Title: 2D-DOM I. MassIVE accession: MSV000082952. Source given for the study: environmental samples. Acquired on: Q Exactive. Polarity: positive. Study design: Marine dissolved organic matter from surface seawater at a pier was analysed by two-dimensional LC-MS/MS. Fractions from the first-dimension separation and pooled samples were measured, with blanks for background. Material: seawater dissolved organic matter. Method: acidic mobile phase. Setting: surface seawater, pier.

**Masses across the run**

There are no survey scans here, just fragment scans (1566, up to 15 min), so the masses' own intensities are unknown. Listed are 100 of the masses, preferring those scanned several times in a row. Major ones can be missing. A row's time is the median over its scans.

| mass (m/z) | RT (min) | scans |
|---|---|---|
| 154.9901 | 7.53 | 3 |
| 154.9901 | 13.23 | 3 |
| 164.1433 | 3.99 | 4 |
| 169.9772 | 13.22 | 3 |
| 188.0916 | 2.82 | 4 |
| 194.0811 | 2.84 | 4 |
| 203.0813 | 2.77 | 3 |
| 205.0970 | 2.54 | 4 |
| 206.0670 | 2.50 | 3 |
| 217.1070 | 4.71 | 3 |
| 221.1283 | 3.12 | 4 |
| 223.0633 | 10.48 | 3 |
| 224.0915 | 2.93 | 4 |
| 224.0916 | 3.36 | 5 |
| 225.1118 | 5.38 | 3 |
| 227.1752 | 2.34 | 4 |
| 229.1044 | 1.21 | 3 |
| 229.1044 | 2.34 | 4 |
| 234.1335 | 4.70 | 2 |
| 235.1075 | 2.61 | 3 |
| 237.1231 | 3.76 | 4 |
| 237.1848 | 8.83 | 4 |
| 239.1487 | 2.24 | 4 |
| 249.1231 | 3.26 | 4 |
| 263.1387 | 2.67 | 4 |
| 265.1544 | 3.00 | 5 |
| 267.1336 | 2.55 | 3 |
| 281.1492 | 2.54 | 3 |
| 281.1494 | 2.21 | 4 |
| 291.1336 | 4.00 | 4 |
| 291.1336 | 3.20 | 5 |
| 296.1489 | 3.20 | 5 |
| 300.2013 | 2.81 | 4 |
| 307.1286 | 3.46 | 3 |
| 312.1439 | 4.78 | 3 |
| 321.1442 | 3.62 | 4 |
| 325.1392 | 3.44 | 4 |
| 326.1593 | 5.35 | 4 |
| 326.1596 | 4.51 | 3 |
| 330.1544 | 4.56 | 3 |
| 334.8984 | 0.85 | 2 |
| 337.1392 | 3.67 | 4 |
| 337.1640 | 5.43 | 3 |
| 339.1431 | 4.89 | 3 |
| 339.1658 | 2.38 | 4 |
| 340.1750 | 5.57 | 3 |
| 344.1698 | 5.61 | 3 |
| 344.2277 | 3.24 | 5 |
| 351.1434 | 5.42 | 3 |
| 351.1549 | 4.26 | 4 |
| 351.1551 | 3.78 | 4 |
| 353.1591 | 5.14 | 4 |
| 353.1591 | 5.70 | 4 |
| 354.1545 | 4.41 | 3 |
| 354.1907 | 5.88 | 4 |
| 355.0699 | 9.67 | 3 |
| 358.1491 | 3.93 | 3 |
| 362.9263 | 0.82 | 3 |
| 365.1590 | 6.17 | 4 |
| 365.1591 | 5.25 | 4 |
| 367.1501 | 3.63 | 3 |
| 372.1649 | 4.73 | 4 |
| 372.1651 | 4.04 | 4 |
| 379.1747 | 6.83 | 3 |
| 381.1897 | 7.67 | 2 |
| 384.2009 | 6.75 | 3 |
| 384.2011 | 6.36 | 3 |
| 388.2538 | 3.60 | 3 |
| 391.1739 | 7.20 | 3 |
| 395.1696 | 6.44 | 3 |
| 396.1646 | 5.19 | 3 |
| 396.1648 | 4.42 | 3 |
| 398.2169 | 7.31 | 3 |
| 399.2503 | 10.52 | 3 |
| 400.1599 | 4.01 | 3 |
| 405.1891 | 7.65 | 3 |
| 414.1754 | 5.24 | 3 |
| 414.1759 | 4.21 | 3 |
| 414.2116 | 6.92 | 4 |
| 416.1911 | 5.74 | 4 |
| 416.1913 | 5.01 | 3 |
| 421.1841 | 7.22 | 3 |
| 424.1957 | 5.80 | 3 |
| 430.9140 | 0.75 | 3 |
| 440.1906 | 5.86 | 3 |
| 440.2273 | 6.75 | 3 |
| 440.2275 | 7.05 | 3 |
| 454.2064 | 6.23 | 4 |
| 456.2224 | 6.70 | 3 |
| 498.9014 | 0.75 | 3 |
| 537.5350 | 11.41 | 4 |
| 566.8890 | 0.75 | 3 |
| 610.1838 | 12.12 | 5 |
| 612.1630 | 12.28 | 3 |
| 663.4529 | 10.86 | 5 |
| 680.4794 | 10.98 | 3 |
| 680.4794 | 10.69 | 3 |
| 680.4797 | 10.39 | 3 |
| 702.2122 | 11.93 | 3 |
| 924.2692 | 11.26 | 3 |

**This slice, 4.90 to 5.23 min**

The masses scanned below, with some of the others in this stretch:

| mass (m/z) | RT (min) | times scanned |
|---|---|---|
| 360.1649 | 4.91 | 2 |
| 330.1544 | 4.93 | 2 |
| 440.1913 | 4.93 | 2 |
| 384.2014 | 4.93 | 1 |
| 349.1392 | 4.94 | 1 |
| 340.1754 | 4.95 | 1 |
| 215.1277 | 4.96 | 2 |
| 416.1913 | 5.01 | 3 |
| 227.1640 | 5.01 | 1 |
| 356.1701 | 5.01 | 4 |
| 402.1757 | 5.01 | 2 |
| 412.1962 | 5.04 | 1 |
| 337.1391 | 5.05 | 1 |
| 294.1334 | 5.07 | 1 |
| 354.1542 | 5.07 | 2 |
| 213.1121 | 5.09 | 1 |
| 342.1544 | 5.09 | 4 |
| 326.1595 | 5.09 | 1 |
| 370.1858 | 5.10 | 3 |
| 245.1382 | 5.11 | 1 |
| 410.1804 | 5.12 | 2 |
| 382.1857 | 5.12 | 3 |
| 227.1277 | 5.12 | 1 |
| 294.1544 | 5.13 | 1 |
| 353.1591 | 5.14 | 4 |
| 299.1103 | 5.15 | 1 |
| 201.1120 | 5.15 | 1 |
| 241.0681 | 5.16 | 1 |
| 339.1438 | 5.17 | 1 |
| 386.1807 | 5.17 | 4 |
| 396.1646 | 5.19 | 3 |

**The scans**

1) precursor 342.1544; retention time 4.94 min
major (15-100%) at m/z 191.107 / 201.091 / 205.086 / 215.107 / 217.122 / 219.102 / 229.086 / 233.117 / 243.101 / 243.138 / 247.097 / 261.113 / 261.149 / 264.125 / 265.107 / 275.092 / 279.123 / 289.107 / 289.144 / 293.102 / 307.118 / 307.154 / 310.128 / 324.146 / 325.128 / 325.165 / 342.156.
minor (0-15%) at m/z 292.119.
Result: The ion is C16H24NO7+.
Peaks: 342.156 precursor; 325.128 C16H21O7+ (NH3 lost); 324.146 C16H22NO6+ (H2O lost); 310.128 C15H20NO6+ (CH4O lost); 307.118 C16H19O6+ (H2O + NH3 lost); 293.102 C15H17O6+; 292.119 C15H18NO5+; 289.107 C16H17O5+ (2 H2O + NH3 lost); 279.123 C15H19O5+ (CH5NO2 lost); 275.092 C15H15O5+; 265.107 C14H17O5+ (C2H7NO2 lost); 261.113 C15H17O4+; 247.097 C14H15O4+; 243.101 C15H15O3+; 233.117 C14H17O3+; 229.086 C14H13O3+; 219.102 C13H15O3+; 217.122 C14H17O2+; 215.107 C14H15O2+; 205.086 C12H13O3+; 201.091 C13H13O2+; 191.107 C12H15O2+

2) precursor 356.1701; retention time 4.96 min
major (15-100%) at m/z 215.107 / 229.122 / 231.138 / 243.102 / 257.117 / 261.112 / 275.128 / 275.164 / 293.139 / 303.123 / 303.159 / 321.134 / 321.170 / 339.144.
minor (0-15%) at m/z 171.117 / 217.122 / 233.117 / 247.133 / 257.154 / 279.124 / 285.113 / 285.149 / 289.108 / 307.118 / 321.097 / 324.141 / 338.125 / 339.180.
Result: The ion is C17H26NO7+.
Peaks: 339.144 C17H23O7+ (NH3 lost); 321.134 C17H21O6+ (H2O + NH3 lost); 307.118 C16H19O6+; 303.123 C17H19O5+ (2 H2O + NH3 lost); 293.139 C16H21O5+ (CH5NO2 lost); 289.108 C16H17O5+; 285.113 C17H17O4+; 279.124 C15H19O5+ (C2H7NO2 lost); 275.128 C16H19O4+; 261.112 C15H17O4+; 257.117 C16H17O3+; 247.133 C15H19O3+; 243.102 C15H15O3+; 233.117 C14H17O3+; 231.138 C15H19O2+; 229.122 C15H17O2+; 217.122 C14H17O2+; 215.107 C14H15O2+; 171.117 C13H15+

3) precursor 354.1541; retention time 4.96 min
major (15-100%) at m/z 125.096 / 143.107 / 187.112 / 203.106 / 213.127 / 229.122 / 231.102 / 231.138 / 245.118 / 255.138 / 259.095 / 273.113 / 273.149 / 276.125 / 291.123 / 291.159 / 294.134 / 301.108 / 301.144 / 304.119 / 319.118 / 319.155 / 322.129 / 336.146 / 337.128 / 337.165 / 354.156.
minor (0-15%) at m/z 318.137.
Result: The ion is C17H24NO7+.
Peaks: 354.156 precursor; 337.128 C17H21O7+ (NH3 lost); 336.146 C17H22NO6+ (H2O lost); 322.129 C16H20NO6+ (CH4O lost); 319.118 C17H19O6+ (H2O + NH3 lost); 304.119 C16H18NO5+; 301.108 C17H17O5+ (2 H2O + NH3 lost); 294.134 C15H20NO5+ (C2H4O2 lost); 291.123 C16H19O5+ (CH5NO2 lost); 273.113 C16H17O4+; 245.118 C15H17O3+; 231.138 C15H19O2+; 231.102 C14H15O3+; 229.122 C15H17O2+; 203.106 C13H15O2+; 187.112 C13H15O+; 143.107 C8H15O2+; 125.096 C8H13O+

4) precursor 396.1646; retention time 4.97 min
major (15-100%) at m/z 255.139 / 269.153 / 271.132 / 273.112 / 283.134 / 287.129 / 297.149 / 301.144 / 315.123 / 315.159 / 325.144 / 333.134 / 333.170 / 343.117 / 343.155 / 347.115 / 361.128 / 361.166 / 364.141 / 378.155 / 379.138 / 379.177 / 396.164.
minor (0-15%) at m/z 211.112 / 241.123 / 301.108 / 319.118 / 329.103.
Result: The ion is C19H26NO8+.
Peaks: 396.164 precursor; 379.138 C19H23O8+ (NH3 lost); 378.155 C19H24NO7+ (H2O lost); 361.128 C19H21O7+ (H2O + NH3 lost); 343.117 C19H19O6+ (2 H2O + NH3 lost); 333.134 C18H21O6+ (CH5NO2 lost); 329.103 C18H17O6+; 319.118 C17H19O6+ (C2H7NO2 lost); 315.123 C18H19O5+; 301.144 C18H21O4+ (CH5NO4 lost); 301.108 C17H17O5+; 287.129 C17H19O4+; 283.134 C18H19O3+; 273.112 C16H17O4+; 271.132 C17H19O3+; 269.153 C18H21O2+; 255.139 C17H19O2+; 241.123 C16H17O2+; 211.112 C15H15O+

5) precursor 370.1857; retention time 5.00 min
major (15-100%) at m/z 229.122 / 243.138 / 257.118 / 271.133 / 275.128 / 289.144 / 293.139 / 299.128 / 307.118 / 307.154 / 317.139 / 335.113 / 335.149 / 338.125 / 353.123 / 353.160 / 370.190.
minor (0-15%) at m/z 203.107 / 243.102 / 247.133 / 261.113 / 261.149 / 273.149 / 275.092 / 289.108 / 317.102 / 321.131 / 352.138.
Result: Likely formula C18H24O7 ([M+NH4]+, ion C18H28NO7+).
Peaks: 370.190 precursor; 353.160 C18H25O7+ (NH3 lost); 335.149 C18H23O6+ (H2O + NH3 lost); 317.139 C18H21O5+ (2 H2O + NH3 lost); 307.154 C17H23O5+ (CH5NO2 lost); 307.118 C16H19O6+; 299.128 C18H19O4+; 293.139 C16H21O5+ (C2H7NO2 lost); 289.144 C17H21O4+; 289.108 C16H17O5+; 275.128 C16H19O4+; 275.092 C15H15O5+; 273.149 C17H21O3+; 271.133 C17H19O3+; 261.149 C16H21O3+; 261.113 C15H17O4+; 257.118 C16H17O3+; 247.133 C15H19O3+; 243.138 C16H19O2+; 243.102 C15H15O3+; 229.122 C15H17O2+; 203.107 C13H15O2+

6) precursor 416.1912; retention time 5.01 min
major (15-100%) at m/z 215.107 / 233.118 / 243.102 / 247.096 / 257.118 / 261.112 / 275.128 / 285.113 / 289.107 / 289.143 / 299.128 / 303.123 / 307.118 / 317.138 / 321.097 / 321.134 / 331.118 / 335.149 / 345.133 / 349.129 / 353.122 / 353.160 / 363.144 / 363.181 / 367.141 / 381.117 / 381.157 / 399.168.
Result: Likely formula C19H26O9 ([M+NH4]+, ion C19H30NO9+).
Peaks: 363.144 C19H23O7+ (2 H2O + NH3 lost); 353.160 C18H25O7+ (CH5NO2 lost); 353.122 C17H21O8+; 349.129 C18H21O7+; 345.133 C19H21O6+; 335.149 C18H23O6+; 331.118 C18H19O6+; 321.134 C17H21O6+; 321.097 C16H17O7+; 317.138 C18H21O5+; 307.118 C16H19O6+; 303.123 C17H19O5+; 299.128 C18H19O4+; 289.143 C17H21O4+; 289.107 C16H17O5+; 285.113 C17H17O4+; 275.128 C16H19O4+; 257.118 C16H17O3+; 233.118 C14H17O3+; 215.107 C14H15O2+

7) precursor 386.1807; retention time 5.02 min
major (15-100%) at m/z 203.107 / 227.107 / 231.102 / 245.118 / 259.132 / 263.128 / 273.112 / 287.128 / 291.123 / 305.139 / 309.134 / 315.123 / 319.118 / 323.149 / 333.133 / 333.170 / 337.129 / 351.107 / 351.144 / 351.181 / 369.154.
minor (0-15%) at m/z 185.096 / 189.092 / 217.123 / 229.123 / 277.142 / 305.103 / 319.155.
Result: Likely formula C18H24O8 ([M+NH4]+, ion C18H28NO8+).
Peaks: 369.154 C18H25O8+ (NH3 lost); 351.144 C18H23O7+ (H2O + NH3 lost); 337.129 C17H21O7+; 333.133 C18H21O6+ (2 H2O + NH3 lost); 323.149 C17H23O6+ (CH5NO2 lost); 319.118 C17H19O6+; 315.123 C18H19O5+; 309.134 C16H21O6+ (C2H7NO2 lost); 305.139 C17H21O5+; 305.103 C16H17O6+; 291.123 C16H19O5+; 287.128 C17H19O4+; 273.112 C16H17O4+; 263.128 C15H19O4+; 259.132 C16H19O3+; 245.118 C15H17O3+; 229.123 C15H17O2+; 227.107 C15H15O2+; 217.123 C14H17O2+; 203.107 C13H15O2+; 189.092 C12H13O2+; 185.096 C13H13O+

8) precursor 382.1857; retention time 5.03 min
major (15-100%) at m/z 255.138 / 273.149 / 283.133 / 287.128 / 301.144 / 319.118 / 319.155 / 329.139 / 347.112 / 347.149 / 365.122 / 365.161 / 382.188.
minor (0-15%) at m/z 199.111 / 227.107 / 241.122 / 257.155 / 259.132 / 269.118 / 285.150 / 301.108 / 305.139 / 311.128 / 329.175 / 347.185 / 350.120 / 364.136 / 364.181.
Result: Likely formula C19H24O7 ([M+NH4]+, ion C19H28NO7+).
Peaks: 382.188 precursor; 365.161 C19H25O7+ (NH3 lost); 347.149 C19H23O6+ (H2O + NH3 lost); 329.139 C19H21O5+ (2 H2O + NH3 lost); 319.155 C18H23O5+ (CH5NO2 lost); 319.118 C17H19O6+; 311.128 C19H19O4+; 305.139 C17H21O5+ (C2H7NO2 lost); 301.144 C18H21O4+; 301.108 C17H17O5+; 287.128 C17H19O4+; 285.150 C18H21O3+; 283.133 C18H19O3+; 273.149 C17H21O3+; 269.118 C17H17O3+; 255.138 C17H19O2+; 241.122 C16H17O2+; 199.111 C14H15O+

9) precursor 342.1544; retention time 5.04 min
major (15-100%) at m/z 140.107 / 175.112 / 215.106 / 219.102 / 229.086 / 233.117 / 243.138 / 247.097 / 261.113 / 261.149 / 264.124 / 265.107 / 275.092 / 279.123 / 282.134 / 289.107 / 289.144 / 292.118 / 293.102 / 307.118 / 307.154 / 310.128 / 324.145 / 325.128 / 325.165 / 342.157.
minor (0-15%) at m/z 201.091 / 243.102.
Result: The ion is C16H24NO7+.
Peaks: 342.157 precursor; 325.128 C16H21O7+ (NH3 lost); 324.145 C16H22NO6+ (H2O lost); 310.128 C15H20NO6+ (CH4O lost); 307.118 C16H19O6+ (H2O + NH3 lost); 293.102 C15H17O6+; 292.118 C15H18NO5+; 289.107 C16H17O5+ (2 H2O + NH3 lost); 282.134 C14H20NO5+ (C2H4O2 lost); 279.123 C15H19O5+ (CH5NO2 lost); 275.092 C15H15O5+; 265.107 C14H17O5+ (C2H7NO2 lost); 264.124 C14H18NO4+ (C2H6O3 lost); 261.113 C15H17O4+; 247.097 C14H15O4+; 243.102 C15H15O3+; 233.117 C14H17O3+; 229.086 C14H13O3+; 219.102 C13H15O3+; 215.106 C14H15O2+; 201.091 C13H13O2+; 175.112 C12H15O+

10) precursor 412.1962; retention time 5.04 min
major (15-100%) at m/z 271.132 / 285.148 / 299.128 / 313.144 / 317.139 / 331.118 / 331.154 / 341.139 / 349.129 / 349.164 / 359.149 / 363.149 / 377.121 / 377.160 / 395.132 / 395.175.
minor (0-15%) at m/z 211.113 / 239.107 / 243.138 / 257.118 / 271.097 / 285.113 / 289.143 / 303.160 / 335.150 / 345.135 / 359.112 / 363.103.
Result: Likely formula C20H26O8 ([M+NH4]+, ion C20H30NO8+).
Peaks: 377.160 C20H25O7+ (H2O + NH3 lost); 359.149 C20H23O6+ (2 H2O + NH3 lost); 349.164 C19H25O6+ (CH5NO2 lost); 349.129 C18H21O7+; 345.135 C19H21O6+; 341.139 C20H21O5+; 335.150 C18H23O6+ (C2H7NO2 lost); 331.154 C19H23O5+; 331.118 C18H19O6+; 317.139 C18H21O5+; 313.144 C19H21O4+; 303.160 C18H23O4+; 299.128 C18H19O4+; 289.143 C17H21O4+; 285.148 C18H21O3+; 285.113 C17H17O4+; 271.132 C17H19O3+; 243.138 C16H19O2+; 211.113 C15H15O+

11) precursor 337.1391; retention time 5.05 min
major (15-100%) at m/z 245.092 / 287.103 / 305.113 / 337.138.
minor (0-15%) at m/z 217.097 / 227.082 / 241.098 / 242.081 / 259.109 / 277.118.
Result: The ion is C16H21N2O6+.
Peaks: 337.138 precursor; 305.113 C15H17N2O5+ (CH4O lost); 287.103 C15H15N2O4+; 277.118 C14H17N2O4+ (C2H4O2 lost); 259.109 C14H15N2O3+ (C2H6O3 lost); 245.092 C13H13N2O3+ (C3H8O3 lost); 242.081 C14H12NO3+; 241.098 C14H13N2O2+; 227.082 C13H11N2O2+; 217.097 C12H13N2O2+

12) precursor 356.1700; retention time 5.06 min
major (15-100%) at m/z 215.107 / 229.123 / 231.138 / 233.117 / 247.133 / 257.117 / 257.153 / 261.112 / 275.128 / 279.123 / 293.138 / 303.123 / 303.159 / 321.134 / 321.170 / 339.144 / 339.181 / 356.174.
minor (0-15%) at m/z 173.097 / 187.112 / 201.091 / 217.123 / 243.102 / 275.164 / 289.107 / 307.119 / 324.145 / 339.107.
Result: Likely formula C17H22O7 ([M+NH4]+, ion C17H26NO7+).
Peaks: 356.174 precursor; 339.144 C17H23O7+ (NH3 lost); 324.145 C16H22NO6+ (CH4O lost); 321.134 C17H21O6+ (H2O + NH3 lost); 307.119 C16H19O6+; 303.123 C17H19O5+ (2 H2O + NH3 lost); 293.138 C16H21O5+ (CH5NO2 lost); 289.107 C16H17O5+; 279.123 C15H19O5+ (C2H7NO2 lost); 275.128 C16H19O4+; 261.112 C15H17O4+; 257.117 C16H17O3+; 247.133 C15H19O3+; 243.102 C15H15O3+; 233.117 C14H17O3+; 231.138 C15H19O2+; 229.123 C15H17O2+; 217.123 C14H17O2+; 215.107 C14H15O2+; 187.112 C13H15O+; 173.097 C12H13O+

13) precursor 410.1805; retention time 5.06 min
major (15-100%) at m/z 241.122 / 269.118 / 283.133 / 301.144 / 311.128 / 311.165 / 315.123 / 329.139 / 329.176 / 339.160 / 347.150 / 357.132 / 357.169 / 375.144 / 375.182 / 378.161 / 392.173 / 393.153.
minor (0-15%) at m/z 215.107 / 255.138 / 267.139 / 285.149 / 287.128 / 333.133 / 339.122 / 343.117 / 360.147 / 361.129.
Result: Likely formula C20H24O8 ([M+NH4]+, ion C20H28NO8+).
Peaks: 393.153 C20H25O8+ (NH3 lost); 375.144 C20H23O7+ (H2O + NH3 lost); 361.129 C19H21O7+; 357.132 C20H21O6+ (2 H2O + NH3 lost); 347.150 C19H23O6+ (CH5NO2 lost); 343.117 C19H19O6+; 339.122 C20H19O5+; 333.133 C18H21O6+ (C2H7NO2 lost); 329.139 C19H21O5+; 315.123 C18H19O5+; 311.128 C19H19O4+; 301.144 C18H21O4+; 287.128 C17H19O4+; 285.149 C18H21O3+; 283.133 C18H19O3+; 269.118 C17H17O3+; 267.139 C18H19O2+; 255.138 C17H19O2+; 241.122 C16H17O2+; 215.107 C14H15O2+

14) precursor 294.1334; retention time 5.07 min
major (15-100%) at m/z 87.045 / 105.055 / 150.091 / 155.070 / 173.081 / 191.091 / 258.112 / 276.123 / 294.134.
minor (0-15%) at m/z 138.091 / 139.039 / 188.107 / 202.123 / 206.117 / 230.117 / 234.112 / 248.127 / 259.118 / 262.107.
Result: The ion is C15H20NO5+.
Peaks: 294.134 precursor; 276.123 C15H18NO4+ (H2O lost); 262.107 C14H16NO4+ (CH4O lost); 258.112 C15H16NO3+ (2 H2O lost); 248.127 C14H18NO3+ (CH2O2 lost); 234.112 C13H16NO3+ (C2H4O2 lost); 230.117 C14H16NO2+ (CH2O2 + H2O lost); 206.117 C12H16NO2+ (C3H4O3 lost); 202.123 C13H16NO+ (C2H4O4 lost); 191.091 C8H15O5+; 188.107 C12H14NO+; 173.081 C8H13O4+; 155.070 C8H11O3+; 150.091 C9H12NO+; 139.039 C7H7O3+; 138.091 C8H12NO+; 105.055 C4H9O3+; 87.045 C4H7O2+

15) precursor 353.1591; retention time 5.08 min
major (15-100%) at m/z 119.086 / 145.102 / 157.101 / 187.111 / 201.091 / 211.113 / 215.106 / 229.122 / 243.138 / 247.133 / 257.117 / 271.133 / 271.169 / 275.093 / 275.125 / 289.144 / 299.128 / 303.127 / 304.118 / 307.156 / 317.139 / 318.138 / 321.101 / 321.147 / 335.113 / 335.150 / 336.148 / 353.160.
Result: Likely formula C18H24O7 ([M+H]+, ion C18H25O7+).
Peaks: 353.160 precursor; 335.150 C18H23O6+ (H2O lost); 317.139 C18H21O5+ (2 H2O lost); 299.128 C18H19O4+ (3 H2O lost); 289.144 C17H21O4+ (CH2O2 + H2O lost); 271.133 C17H19O3+; 257.117 C16H17O3+; 247.133 C15H19O3+; 243.138 C16H19O2+; 229.122 C15H17O2+; 215.106 C14H15O2+; 211.113 C15H15O+; 201.091 C13H13O2+; 187.111 C13H15O+; 157.101 C12H13+; 145.102 C11H13+; 119.086 C9H11+

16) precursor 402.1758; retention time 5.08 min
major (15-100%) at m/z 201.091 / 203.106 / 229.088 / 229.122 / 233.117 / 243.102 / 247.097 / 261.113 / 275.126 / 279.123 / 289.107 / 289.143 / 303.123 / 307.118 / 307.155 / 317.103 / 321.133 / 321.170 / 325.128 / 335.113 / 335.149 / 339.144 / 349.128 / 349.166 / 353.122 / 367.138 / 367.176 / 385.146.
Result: Likely formula C18H24O9 ([M+NH4]+, ion C18H28NO9+).
Peaks: 367.138 C18H23O8+ (H2O + NH3 lost); 353.122 C17H21O8+; 349.128 C18H21O7+ (2 H2O + NH3 lost); 339.144 C17H23O7+ (CH5NO2 lost); 335.113 C17H19O7+; 325.128 C16H21O7+ (C2H7NO2 lost); 321.133 C17H21O6+; 317.103 C17H17O6+; 307.155 C17H23O5+ (CH5NO4 lost); 307.118 C16H19O6+; 303.123 C17H19O5+; 289.143 C17H21O4+; 289.107 C16H17O5+; 279.123 C15H19O5+; 261.113 C15H17O4+; 243.102 C15H15O3+; 233.117 C14H17O3+; 229.122 C15H17O2+; 201.091 C13H13O2+

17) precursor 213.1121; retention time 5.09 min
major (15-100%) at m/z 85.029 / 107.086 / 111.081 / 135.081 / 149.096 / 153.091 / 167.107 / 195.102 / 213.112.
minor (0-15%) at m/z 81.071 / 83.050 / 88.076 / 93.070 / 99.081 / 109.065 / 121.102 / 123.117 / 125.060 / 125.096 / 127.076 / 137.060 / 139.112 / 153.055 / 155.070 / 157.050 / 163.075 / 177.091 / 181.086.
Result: The ion is C11H17O4+.
Peaks: 213.112 precursor; 195.102 C11H15O3+ (H2O lost); 181.086 C10H13O3+ (CH4O lost); 177.091 C11H13O2+ (2 H2O lost); 167.107 C10H15O2+ (CH2O2 lost); 163.075 C10H11O2+; 157.050 C7H9O4+ (C4H8 lost); 155.070 C8H11O3+ (C3H6O lost); 153.091 C9H13O2+ (C2H4O2 lost); 153.055 C8H9O3+ (C3H8O lost); 149.096 C10H13O+ (CH2O2 + H2O lost); 139.112 C9H15O+ (C2H2O3 lost); 137.060 C8H9O2+ (C3H8O2 lost); 135.081 C9H11O+ (C2H6O3 lost); 127.076 C7H11O2+ (C4H6O2 lost); 125.096 C8H13O+ (C3H4O3 lost); 125.060 C7H9O2+ (C4H8O2 lost); 123.117 C9H15+ (C2H2O4 lost); 121.102 C9H13+ (C2H4O4 lost); 111.081 C7H11O+; 109.065 C7H9O+; 107.086 C8H11+; 99.081 C6H11O+; 93.070 C7H9+; 85.029 C4H5O2+; 83.050 C5H7O+; 81.071 C6H9+

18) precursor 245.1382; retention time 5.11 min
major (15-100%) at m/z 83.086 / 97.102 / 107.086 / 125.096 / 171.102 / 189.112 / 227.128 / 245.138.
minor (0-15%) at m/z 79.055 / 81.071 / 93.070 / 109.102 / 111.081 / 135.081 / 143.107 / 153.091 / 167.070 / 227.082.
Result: The ion is C12H21O5+.
Peaks: 245.138 precursor; 227.128 C12H19O4+ (H2O lost); 189.112 C9H17O4+ (C3H4O lost); 171.102 C9H15O3+ (C3H6O2 lost); 167.070 C9H11O3+; 153.091 C9H13O2+ (C3H8O3 lost); 143.107 C8H15O2+; 135.081 C9H11O+; 125.096 C8H13O+; 111.081 C7H11O+; 109.102 C8H13+; 107.086 C8H11+; 97.102 C7H13+; 93.070 C7H9+; 83.086 C6H11+; 81.071 C6H9+; 79.055 C6H7+

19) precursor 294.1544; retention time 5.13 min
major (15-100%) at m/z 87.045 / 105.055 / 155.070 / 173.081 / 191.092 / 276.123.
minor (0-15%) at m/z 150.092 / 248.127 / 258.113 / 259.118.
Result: Tentatively 3R-[3R-(3R-Hydroxybutyryloxy)-butyryloxy)buteric acid, CC(O)CC(=O)OC(C)CC(=O)OC(C)CC(=O)O (C12H20O7, [M+NH4]+). Class: Carboxylic acids and derivatives.
Candidates for C12H20O7 [M+NH4]+, with the chance of each: 0.69 3R-[3R-(3R-Hydroxybutyryloxy)-butyryloxy)buteric acid, CC(O)CC(=O)OC(C)CC(=O)OC(C)CC(=O)O; 0.31 other
Peaks: 191.092 C8H15O5+; 173.081 C8H13O4+; 155.070 C8H11O3+; 150.092 C9H12NO+; 105.055 C4H9O3+; 87.045 C4H7O2+

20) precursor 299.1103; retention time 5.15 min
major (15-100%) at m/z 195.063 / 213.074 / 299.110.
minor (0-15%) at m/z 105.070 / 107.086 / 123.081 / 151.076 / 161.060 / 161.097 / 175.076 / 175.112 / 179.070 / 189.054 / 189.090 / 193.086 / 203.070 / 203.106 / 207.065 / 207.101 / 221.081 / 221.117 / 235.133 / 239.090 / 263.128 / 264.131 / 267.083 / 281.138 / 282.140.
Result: Elutes with scan 19, and the two masses fit one molecule, C12H20O7, as [M+NH4]+ there and [M+Na]+ here. The ion is then C12H20NaO7+.
Peaks: 299.110 precursor; 267.083 C11H16NaO6+ (CH4O lost); 239.090 C10H16NaO5+ (C2H4O2 lost); 221.081 C12H13O4+; 213.074 C8H14NaO5+ (C4H6O2 lost); 207.065 C11H11O4+; 203.070 C12H11O3+; 195.063 C8H12NaO4+; 193.086 C11H13O3+; 189.054 C11H9O3+; 179.070 C10H11O3+; 175.076 C11H11O2+; 161.097 C11H13O+; 161.060 C10H9O2+; 151.076 C9H11O2+; 123.081 C8H11O+; 107.086 C8H11+; 105.070 C8H9+

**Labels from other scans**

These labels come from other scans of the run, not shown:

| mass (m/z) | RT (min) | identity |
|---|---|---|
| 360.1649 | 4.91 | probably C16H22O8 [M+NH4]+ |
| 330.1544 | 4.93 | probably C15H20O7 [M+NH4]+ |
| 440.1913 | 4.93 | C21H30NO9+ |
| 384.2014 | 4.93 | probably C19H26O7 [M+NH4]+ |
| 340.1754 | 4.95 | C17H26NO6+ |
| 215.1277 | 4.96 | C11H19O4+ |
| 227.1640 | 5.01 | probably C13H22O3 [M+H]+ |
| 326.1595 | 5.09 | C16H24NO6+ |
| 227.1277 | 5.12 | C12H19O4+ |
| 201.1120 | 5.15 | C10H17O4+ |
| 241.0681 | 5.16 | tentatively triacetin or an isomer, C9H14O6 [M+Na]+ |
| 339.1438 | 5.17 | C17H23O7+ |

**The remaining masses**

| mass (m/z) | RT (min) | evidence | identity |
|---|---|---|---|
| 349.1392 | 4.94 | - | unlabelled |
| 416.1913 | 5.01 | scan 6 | probably C19H26O9 [M+NH4]+ |
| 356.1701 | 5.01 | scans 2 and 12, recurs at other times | probably C17H22O7 [M+NH4]+ (perhaps background, or a peak's tail) |
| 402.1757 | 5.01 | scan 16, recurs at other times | probably C18H24O9 [M+NH4]+ (perhaps background, or a peak's tail) |
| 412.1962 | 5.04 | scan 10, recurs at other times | probably C20H26O8 [M+NH4]+ (perhaps background, or a peak's tail) |
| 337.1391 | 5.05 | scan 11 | C16H21N2O6+ |
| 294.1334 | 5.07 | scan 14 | C15H20NO5+ |
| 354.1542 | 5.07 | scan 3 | C17H24NO7+ |
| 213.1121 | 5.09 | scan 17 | C11H17O4+ |
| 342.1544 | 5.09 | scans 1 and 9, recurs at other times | C16H24NO7+ (perhaps background, or a peak's tail) |
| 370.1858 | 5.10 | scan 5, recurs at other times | probably C18H24O7 [M+NH4]+ (perhaps background, or a peak's tail) |
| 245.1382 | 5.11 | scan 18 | C12H21O5+ |
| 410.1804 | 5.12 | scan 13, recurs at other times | probably C20H24O8 [M+NH4]+ (perhaps background, or a peak's tail) |
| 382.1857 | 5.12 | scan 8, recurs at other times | probably C19H24O7 [M+NH4]+ (perhaps background, or a peak's tail) |
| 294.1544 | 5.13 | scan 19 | tentatively 3R-[3R-(3R-Hydroxybutyryloxy)-butyryloxy)buteric acid, C12H20O7 [M+NH4]+ |
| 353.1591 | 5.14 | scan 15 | probably C18H24O7 [M+H]+ |
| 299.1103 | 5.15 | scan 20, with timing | probably [M+Na]+ of the molecule that gives 294.1544 (C12H20O7) |
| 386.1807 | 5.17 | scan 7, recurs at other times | probably C18H24O8 [M+NH4]+ (perhaps background, or a peak's tail) |
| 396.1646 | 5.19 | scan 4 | C19H26NO8+ |

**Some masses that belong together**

- At 5.13 min, 2 masses probably come from one molecule, tentatively 3R-[3R-(3R-Hydroxybutyryloxy)-butyryloxy)buteric acid (C12H20O7): 294.1544 [M+NH4]+ and 299.1103 [M+Na]+.